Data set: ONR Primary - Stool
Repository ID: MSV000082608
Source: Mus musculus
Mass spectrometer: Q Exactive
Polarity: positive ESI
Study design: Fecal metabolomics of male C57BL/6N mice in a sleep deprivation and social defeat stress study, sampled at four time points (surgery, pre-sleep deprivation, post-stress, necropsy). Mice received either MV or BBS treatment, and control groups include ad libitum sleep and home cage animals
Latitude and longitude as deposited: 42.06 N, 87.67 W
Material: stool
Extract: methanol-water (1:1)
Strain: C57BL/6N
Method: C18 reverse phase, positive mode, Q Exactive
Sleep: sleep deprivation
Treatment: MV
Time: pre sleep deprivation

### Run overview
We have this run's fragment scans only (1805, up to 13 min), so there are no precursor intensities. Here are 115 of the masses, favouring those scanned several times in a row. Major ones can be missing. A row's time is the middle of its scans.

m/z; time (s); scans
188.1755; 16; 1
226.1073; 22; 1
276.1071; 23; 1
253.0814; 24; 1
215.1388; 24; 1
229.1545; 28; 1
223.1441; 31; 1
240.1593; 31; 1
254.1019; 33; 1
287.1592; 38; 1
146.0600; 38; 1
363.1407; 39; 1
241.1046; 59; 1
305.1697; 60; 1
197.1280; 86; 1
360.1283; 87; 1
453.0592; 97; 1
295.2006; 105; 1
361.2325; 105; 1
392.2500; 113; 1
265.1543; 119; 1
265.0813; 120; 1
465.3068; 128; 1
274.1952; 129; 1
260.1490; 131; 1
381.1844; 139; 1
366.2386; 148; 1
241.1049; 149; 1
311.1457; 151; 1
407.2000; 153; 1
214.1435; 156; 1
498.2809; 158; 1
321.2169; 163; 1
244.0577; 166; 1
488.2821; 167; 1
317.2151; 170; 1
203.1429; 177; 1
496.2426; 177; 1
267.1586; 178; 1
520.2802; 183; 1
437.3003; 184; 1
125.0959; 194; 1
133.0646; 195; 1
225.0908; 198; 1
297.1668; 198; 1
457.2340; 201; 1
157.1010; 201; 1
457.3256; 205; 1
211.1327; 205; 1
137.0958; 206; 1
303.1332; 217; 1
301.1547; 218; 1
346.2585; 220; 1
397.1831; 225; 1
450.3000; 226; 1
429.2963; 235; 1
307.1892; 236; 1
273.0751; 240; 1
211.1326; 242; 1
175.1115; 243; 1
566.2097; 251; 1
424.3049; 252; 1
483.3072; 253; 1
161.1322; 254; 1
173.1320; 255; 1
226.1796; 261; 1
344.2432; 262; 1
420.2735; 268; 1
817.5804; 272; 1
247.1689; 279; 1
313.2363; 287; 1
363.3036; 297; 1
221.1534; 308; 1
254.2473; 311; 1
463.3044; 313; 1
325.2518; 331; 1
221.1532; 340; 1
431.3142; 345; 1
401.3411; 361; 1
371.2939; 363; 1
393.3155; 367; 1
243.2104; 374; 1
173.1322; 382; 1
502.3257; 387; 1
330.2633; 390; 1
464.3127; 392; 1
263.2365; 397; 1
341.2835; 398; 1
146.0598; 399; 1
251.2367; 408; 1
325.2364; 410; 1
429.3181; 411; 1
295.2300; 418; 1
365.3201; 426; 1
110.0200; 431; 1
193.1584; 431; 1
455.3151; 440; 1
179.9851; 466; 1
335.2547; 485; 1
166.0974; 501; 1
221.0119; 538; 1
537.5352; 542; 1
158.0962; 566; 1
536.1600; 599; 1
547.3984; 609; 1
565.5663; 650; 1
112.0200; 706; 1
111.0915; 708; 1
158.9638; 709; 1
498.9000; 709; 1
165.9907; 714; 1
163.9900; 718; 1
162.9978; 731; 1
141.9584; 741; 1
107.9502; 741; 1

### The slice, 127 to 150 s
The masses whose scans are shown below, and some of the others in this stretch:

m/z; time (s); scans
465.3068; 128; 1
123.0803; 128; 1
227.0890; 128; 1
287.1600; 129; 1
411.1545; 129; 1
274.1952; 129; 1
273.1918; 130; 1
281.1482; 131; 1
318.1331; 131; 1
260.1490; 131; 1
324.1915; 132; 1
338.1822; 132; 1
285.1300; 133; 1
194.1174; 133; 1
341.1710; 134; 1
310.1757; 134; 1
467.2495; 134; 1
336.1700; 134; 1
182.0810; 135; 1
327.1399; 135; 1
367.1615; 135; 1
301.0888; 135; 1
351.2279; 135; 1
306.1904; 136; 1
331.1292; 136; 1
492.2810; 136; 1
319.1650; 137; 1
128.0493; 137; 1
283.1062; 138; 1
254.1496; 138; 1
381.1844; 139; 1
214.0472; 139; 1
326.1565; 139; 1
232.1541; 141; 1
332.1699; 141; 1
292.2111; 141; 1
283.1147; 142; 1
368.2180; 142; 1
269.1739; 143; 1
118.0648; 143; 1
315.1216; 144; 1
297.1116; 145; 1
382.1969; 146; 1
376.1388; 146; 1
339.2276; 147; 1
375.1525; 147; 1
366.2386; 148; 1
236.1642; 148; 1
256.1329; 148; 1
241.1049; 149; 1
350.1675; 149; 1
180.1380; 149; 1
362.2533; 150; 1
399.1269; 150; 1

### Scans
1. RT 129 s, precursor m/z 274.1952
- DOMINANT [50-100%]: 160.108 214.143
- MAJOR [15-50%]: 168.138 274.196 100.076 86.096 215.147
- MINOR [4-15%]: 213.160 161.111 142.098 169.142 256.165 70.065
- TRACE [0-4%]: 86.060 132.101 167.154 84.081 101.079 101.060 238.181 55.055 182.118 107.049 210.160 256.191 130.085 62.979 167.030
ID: Ion formula probably C12H25N4O3+. What was isolated is the M+1 isotope of that ion. Estimated probability 0.53.

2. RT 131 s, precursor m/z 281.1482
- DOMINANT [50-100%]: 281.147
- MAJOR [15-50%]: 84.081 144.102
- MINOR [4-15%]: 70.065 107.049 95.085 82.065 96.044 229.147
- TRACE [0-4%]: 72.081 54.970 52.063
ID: By mass alone: 144.102 C7H14NO2+, 107.049 C7H7O+, 96.044 C5H6NO+, 95.085 C7H11+, 84.081 C5H10N+, 82.065 C5H8N+, 72.081 C4H10N+, 70.065 C4H8N+. Candidate ion formulas, none certain: C14H21N2O4+, score 0.37. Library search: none.

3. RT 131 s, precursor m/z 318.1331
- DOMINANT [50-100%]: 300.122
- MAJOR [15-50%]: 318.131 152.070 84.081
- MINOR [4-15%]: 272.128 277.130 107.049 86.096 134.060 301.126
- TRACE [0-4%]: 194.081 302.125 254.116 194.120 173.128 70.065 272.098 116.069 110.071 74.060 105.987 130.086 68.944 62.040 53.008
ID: C17H20NO5+; most likely C17H19NO5 as [M+H]+. No structure assigned. Estimated probability 0.89.
Peak assignments: m/z 318.131 precursor; m/z 300.122 C17H18NO4+ (H2O lost); m/z 272.128 C16H18NO3+ (CH2O2 lost); m/z 152.070 C8H10NO2+ (C9H10O3 lost); m/z 134.060 C8H8NO+ (C9H12O4 lost); m/z 107.049 C7H7O+; m/z 86.096 C5H12N+; m/z 84.081 C5H10N+

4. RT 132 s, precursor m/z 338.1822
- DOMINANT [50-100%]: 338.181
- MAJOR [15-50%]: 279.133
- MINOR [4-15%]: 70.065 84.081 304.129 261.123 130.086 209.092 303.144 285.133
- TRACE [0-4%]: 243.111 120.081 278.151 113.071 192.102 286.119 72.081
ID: Neutral losses: H2O + NH3 to 303.144. By mass alone: 130.086 C6H12NO2+, 120.081 C8H10N+, 113.071 C5H9N2O+, 84.081 C5H10N+, 72.081 C4H10N+, 70.065 C4H8N+. Candidate ion formulas, none certain: C15H24N5O4+, score 0.32. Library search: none.

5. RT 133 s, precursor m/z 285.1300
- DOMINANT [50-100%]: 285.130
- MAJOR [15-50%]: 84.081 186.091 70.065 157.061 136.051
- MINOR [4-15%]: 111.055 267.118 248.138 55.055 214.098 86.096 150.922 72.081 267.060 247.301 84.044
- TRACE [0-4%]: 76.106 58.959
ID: By mass alone: 111.055 C5H7N2O+, 84.081 C5H10N+, 84.044 C4H6NO+, 72.081 C4H10N+, 70.065 C4H8N+, 55.055 C4H7+. No formula scored well. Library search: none.

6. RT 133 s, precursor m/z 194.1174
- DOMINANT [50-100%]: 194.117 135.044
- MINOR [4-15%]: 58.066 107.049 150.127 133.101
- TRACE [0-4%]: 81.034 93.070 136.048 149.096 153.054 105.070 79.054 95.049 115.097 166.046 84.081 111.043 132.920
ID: Tentatively (4-carboxyphenyl)methyl-trimethylazanium, C[N+](C)(C)Cc1ccc(C(=O)O)cc1 or a related isomer (C11H16NO2, [M]+). Estimated probability 0.52.
Chance of each structure for C11H16NO2 [M]+: 0.49 (4-carboxyphenyl)methyl-trimethylazanium, C[N+](C)(C)Cc1ccc(C(=O)O)cc1; 0.06 (3-carboxyphenyl)methyl-trimethylazanium, C[N+](C)(C)Cc1cccc(C(=O)O)c1; 0.45 other
Peak assignments: m/z 194.117 precursor; m/z 150.127 C10H16N+ (CO2 lost); m/z 135.044 C8H7O2+ (C3H9N lost); m/z 133.101 C10H13+ (CH3NO2 lost); m/z 107.049 C7H7O+ (C4H9NO lost); m/z 58.066 C3H8N+ (C8H8O2 lost)

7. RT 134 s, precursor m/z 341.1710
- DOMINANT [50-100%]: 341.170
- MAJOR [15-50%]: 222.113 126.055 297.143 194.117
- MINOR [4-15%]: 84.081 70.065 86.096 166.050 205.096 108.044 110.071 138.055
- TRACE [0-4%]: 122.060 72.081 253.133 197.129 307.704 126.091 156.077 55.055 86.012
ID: Ion formula probably C16H25N2O6+. Estimated probability 0.77.
Peak assignments: m/z 341.170 precursor; m/z 222.113 C12H16NO3+ (C4H9NO3 lost); m/z 205.096 C11H13N2O2+ (C5H12O4 lost); m/z 197.129 C10H17N2O2+ (C6H8O4 lost); m/z 194.117 C11H16NO2+ (C5H9NO4 lost); m/z 166.050 C8H8NO3+ (C8H17NO3 lost); m/z 138.055 C7H8NO2+; m/z 126.091 C7H12NO+; m/z 126.055 C6H8NO2+; m/z 122.060 C7H8NO+; m/z 108.044 C6H6NO+; m/z 86.096 C5H12N+; m/z 84.081 C5H10N+; m/z 72.081 C4H10N+; m/z 70.065 C4H8N+; m/z 55.055 C4H7+

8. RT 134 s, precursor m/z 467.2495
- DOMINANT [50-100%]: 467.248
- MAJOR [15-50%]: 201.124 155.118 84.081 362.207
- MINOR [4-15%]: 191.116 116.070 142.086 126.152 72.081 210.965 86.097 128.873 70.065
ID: C22H35N4O7+; most likely C22H34N4O7 as [M+H]+. No structure assigned. This scan alone may not settle the call. Estimated probability 0.71.
Peak assignments: m/z 467.248 precursor; m/z 362.207 C19H28N3O4+ (C3H7NO3 lost); m/z 201.124 C9H17N2O3+; m/z 155.118 C8H15N2O+; m/z 142.086 C7H12NO2+; m/z 116.070 C5H10NO2+; m/z 86.097 C5H12N+; m/z 84.081 C5H10N+; m/z 72.081 C4H10N+; m/z 70.065 C4H8N+

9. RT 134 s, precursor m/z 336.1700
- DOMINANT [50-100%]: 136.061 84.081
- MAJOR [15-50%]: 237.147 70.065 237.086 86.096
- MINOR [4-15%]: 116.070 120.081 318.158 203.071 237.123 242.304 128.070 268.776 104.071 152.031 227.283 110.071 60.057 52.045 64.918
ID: By mass alone: 136.061 C5H6N5+, 120.081 C8H10N+, 116.070 C5H10NO2+, 110.071 C5H8N3+, 104.071 C4H10NO2+, 86.096 C5H12N+, 84.081 C5H10N+, 70.065 C4H8N+. No formula scored well. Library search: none.

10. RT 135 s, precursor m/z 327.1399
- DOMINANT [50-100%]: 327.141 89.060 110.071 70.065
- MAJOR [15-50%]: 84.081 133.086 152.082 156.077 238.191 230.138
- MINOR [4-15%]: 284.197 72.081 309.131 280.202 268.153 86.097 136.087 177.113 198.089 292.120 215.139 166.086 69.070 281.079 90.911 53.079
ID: By mass alone: 133.086 C6H13O3+, 110.071 C5H8N3+, 89.060 C4H9O2+, 86.097 C5H12N+, 84.081 C5H10N+, 72.081 C4H10N+, 70.065 C4H8N+, 69.070 C5H9+. Candidate ion formulas, none certain: C12H19N6O5+, score 0.31. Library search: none.

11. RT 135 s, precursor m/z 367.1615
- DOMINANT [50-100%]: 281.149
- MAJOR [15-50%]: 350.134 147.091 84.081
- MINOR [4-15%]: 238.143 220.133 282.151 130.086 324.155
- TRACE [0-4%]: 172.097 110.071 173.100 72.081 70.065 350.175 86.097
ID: Ion formula probably C16H23N4O6+. This scan alone may not settle the call. Estimated probability 0.74.
Peak assignments: m/z 350.134 C16H20N3O6+ (NH3 lost); m/z 324.155 C15H22N3O5+ (HNCO lost); m/z 281.149 C14H21N2O4+ (C2H2N2O2 lost); m/z 238.143 C13H20NO3+ (C3H3N3O3 lost); m/z 220.133 C13H18NO2+ (C3H5N3O4 lost); m/z 147.091 C9H11N2+; m/z 130.086 C6H12NO2+; m/z 84.081 C5H10N+

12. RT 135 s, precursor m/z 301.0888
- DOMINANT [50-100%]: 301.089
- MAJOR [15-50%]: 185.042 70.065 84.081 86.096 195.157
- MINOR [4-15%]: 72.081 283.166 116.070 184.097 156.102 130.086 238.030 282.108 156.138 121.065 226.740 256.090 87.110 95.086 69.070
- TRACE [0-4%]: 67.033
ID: By mass alone: 130.086 C6H12NO2+, 121.065 C8H9O+, 116.070 C5H10NO2+, 95.086 C7H11+, 86.096 C5H12N+, 84.081 C5H10N+, 72.081 C4H10N+, 70.065 C4H8N+, 69.070 C5H9+. No formula scored well. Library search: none.

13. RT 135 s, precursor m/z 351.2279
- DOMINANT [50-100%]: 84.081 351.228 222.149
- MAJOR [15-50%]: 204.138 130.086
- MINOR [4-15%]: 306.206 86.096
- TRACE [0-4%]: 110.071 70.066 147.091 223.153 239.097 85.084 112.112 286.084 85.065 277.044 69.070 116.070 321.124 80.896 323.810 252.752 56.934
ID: Neutral losses: CH3NO to 306.206. By mass alone: 130.086 C6H12NO2+, 86.096 C5H12N+, 84.081 C5H10N+. Candidate ion formulas, none certain: C19H31N2O4+, score 0.29. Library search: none.

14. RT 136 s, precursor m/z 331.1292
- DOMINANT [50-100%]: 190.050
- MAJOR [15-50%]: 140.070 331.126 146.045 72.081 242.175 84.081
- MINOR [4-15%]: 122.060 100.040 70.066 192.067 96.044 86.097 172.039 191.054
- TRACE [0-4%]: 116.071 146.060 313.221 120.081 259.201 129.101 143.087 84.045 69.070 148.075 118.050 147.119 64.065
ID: By mass alone: 146.045 C5H8NO4+, 140.070 C7H10NO2+, 122.060 C7H8NO+, 100.040 C4H6NO2+, 96.044 C5H6NO+, 84.081 C5H10N+, 72.081 C4H10N+, 70.066 C4H8N+. Candidate ion formulas, none certain: C17H19N2O5+, score 0.08. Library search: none.

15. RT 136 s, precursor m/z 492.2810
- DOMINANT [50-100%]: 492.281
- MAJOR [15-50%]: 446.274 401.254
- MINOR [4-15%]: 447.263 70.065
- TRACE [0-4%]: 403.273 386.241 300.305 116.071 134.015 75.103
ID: C24H38N5O6+; most likely C24H37N5O6 as [M+H]+. No structure assigned. Estimated probability 0.74.
Chance of each structure for C24H37N5O6 [M+H]+: 0.35 O=COCN1CCCN2CCN(CC(=O)O)CCCN(CC1)CC(Cc1ccc([N+](=O)[O-])cc1)C2; 0.65 other
Peak assignments: m/z 492.281 precursor; m/z 446.274 C23H36N5O4+ (CH2O2 lost); m/z 401.254 C22H33N4O3+ (C2H5NO3 lost); m/z 116.071 C5H10NO2+; m/z 70.065 C4H8N+

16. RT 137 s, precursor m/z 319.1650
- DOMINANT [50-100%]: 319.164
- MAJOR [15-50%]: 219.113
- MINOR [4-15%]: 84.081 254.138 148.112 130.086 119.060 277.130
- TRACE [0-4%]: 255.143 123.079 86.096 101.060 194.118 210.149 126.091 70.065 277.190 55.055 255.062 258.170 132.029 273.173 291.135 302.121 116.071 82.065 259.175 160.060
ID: Ion formula probably C17H23N2O4+. This scan alone may not settle the call. Estimated probability 0.70.
Peak assignments: m/z 319.164 precursor; m/z 277.130 C15H19NO4+•; m/z 254.138 C13H20NO4+ (C4H3N lost); m/z 219.113 C12H15N2O2+ (C5H8O2 lost); m/z 210.149 C12H20NO2+ (C5H3NO2 lost); m/z 160.060 C6H10NO4+ (C11H13N lost); m/z 148.112 C10H14N+ (C7H9NO4 lost); m/z 132.029 C4H6NO4+ (C13H17N lost); m/z 130.086 C6H12NO2+ (C11H11NO2 lost); m/z 126.091 C7H12NO+ (C10H11NO3 lost); m/z 119.060 C7H7N2+; m/z 116.071 C5H10NO2+; m/z 101.060 C5H9O2+; m/z 86.096 C5H12N+; m/z 84.081 C5H10N+; m/z 82.065 C5H8N+; m/z 70.065 C4H8N+; m/z 55.055 C4H7+

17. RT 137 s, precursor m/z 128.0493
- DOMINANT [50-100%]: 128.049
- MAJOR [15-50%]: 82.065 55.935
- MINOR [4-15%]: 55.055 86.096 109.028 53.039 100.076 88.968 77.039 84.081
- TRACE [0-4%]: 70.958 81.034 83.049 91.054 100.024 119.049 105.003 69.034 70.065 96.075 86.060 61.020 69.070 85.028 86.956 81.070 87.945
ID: The ion is C9H6N+. Another ion of the same compound would help confirm this.

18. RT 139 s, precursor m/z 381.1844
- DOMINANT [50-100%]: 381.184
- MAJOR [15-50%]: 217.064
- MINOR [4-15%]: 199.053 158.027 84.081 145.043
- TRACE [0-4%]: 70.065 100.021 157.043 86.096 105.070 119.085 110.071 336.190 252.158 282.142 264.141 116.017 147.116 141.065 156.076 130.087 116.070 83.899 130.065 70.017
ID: By mass alone: 119.085 C9H11+, 110.071 C5H8N3+, 105.070 C8H9+, 86.096 C5H12N+, 84.081 C5H10N+, 70.065 C4H8N+. Candidate ion formulas, none certain: C19H29N2O4S+, score 0.15. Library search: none.

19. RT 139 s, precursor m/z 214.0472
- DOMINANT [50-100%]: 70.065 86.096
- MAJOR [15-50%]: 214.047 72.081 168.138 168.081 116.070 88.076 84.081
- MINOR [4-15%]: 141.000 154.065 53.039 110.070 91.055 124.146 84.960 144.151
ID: Ion formula probably C10H9NNaO3+. Another ion of the same compound would help confirm this. Some main peaks are unassigned, so the spectrum may be mixed.

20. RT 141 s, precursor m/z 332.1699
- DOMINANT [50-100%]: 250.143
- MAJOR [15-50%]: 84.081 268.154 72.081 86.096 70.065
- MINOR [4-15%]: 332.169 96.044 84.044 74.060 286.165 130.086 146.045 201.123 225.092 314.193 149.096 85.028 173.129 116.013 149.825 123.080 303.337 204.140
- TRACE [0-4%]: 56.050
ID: The ion is C15H26NO7+. Estimated probability 1.00. Class: Carboxylic acids and derivatives.
Peak assignments: m/z 332.169 precursor; m/z 286.165 C14H24NO5+ (CH2O2 lost); m/z 268.154 C14H22NO4+ (CH2O2 + H2O lost); m/z 250.143 C14H20NO3+; m/z 149.096 C10H13O+ (C5H13NO6 lost); m/z 146.045 C5H8NO4+ (C10H18O3 lost); m/z 130.086 C6H12NO2+; m/z 123.080 C8H11O+; m/z 96.044 C5H6NO+; m/z 86.096 C5H12N+; m/z 85.028 C4H5O2+; m/z 84.081 C5H10N+; m/z 84.044 C4H6NO+; m/z 74.060 C3H8NO+; m/z 72.081 C4H10N+; m/z 70.065 C4H8N+

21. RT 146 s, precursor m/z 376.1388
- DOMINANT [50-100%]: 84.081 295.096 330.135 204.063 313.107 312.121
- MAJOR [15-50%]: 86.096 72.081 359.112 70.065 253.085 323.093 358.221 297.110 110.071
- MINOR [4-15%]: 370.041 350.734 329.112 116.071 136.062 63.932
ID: The ion is C19H22NO7+. Estimated probability 0.99.
Peak assignments: m/z 359.112 C19H19O7+ (NH3 lost); m/z 330.135 C18H20NO5+ (CH2O2 lost); m/z 313.107 C18H17O5+ (CH5NO2 lost); m/z 312.121 C15H20O7+•; m/z 295.096 C18H15O4+; m/z 253.085 C16H13O3+ (C3H9NO4 lost); m/z 116.071 C5H10NO2+; m/z 86.096 C5H12N+; m/z 84.081 C5H10N+; m/z 72.081 C4H10N+; m/z 70.065 C4H8N+

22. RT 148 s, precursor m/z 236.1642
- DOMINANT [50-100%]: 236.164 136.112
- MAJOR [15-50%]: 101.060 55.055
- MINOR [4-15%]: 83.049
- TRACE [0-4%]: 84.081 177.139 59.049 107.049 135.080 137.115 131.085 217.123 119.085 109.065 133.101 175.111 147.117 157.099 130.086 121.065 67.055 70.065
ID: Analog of 4-aminovaleric acid betaine (CC(CCC(=O)[O-])[N+](C)(C)C); mass difference +76.0313, +C6H4. Ion C14H22NO2+, neutral C14H21NO2. Treat the relationship as a lead only.
Peak assignments: m/z 236.164 precursor; m/z 147.117 C11H15+ (C3H7NO2 lost); m/z 136.112 C9H14N+ (C5H8O2 lost); m/z 135.080 C9H11O+ (C5H11NO lost); m/z 133.101 C10H13+ (C4H9NO2 lost); m/z 131.085 C10H11+ (C4H11NO2 lost); m/z 101.060 C5H9O2+ (C9H13N lost); m/z 83.049 C5H7O+ (C9H15NO lost); m/z 59.049 C3H7O+ (C11H15NO lost); m/z 55.055 C4H7+ (C10H15NO2 lost)

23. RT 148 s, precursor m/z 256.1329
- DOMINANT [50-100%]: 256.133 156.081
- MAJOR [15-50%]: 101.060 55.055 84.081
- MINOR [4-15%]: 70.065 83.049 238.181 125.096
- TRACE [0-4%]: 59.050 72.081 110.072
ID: C16H18NO2+; most likely C16H18NO2 as [M]+. No structure assigned. Estimated probability 0.92. Class: Pyridines and derivatives.
Chance of each structure for C16H18NO2 [M]+: 0.18 O=C(O)CCCC[n+]1ccc(-c2ccccc2)cc1 (in silico); 0.03 O=C(O)CCCC[n+]1cccc(-c2ccccc2)c1 (in silico); 0.79 other
Peak assignments: m/z 256.133 precursor; m/z 156.081 C11H10N+ (C5H8O2 lost); m/z 125.096 C8H13O+ (C8H5NO lost); m/z 101.060 C5H9O2+ (C11H9N lost); m/z 84.081 C5H10N+ (C11H8O2 lost); m/z 83.049 C5H7O+ (C11H11NO lost); m/z 70.065 C4H8N+ (C12H10O2 lost); m/z 59.050 C3H7O+ (C13H11NO lost); m/z 55.055 C4H7+

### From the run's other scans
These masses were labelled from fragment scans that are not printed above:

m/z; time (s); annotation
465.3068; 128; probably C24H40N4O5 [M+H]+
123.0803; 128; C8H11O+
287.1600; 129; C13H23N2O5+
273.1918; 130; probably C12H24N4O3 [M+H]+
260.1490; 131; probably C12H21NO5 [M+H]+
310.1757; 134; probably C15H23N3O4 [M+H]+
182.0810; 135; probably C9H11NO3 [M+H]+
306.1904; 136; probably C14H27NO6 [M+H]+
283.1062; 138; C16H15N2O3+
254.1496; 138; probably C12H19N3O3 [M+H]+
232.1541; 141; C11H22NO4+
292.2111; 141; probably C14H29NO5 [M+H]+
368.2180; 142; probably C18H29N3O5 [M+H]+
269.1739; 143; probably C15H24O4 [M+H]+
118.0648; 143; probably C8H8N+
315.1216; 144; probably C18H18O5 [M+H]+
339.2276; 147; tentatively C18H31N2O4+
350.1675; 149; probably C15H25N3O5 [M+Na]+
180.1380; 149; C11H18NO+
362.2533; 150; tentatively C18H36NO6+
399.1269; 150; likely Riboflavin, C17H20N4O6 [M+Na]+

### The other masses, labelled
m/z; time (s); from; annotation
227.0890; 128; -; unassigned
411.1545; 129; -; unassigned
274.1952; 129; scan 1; perhaps an isotope peak of C12H25N4O3+
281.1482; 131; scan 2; unassigned
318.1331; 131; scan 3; probably C17H19NO5 [M+H]+
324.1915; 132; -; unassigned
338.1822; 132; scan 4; unassigned
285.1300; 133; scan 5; unassigned
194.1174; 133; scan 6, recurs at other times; tentatively (4-carboxyphenyl)methyl-trimethylazanium or an isomer, C11H16NO2 [M]+, usually a lab contaminant (perhaps background, or a peak's tail)
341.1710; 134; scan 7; tentatively C16H25N2O6+
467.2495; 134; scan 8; probably C22H34N4O7 [M+H]+
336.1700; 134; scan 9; unassigned
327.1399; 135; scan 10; unassigned
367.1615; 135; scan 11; tentatively C16H23N4O6+
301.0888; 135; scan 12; unassigned
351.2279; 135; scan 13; unassigned
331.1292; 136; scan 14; unassigned
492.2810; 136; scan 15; probably C24H37N5O6 [M+H]+
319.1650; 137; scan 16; tentatively C17H23N2O4+
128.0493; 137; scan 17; probably C9H6N+
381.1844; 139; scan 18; unassigned
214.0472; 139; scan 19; tentatively C10H9NNaO3+ (the spectrum may be mixed)
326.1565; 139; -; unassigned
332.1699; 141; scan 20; C15H26NO7+
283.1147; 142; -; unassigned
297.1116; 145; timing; probably [M+H-H2O]+ of the molecule that gives 315.1216 (C18H18O5)
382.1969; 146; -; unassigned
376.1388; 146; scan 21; C19H22NO7+
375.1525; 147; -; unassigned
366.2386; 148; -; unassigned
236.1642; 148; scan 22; C14H22NO2+
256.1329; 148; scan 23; probably C16H18NO2 [M]+
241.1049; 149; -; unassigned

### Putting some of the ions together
- At 144 s, 2 masses probably come from one molecule, C18H18O5: 315.1216 [M+H]+ and 297.1116 [M+H-H2O]+.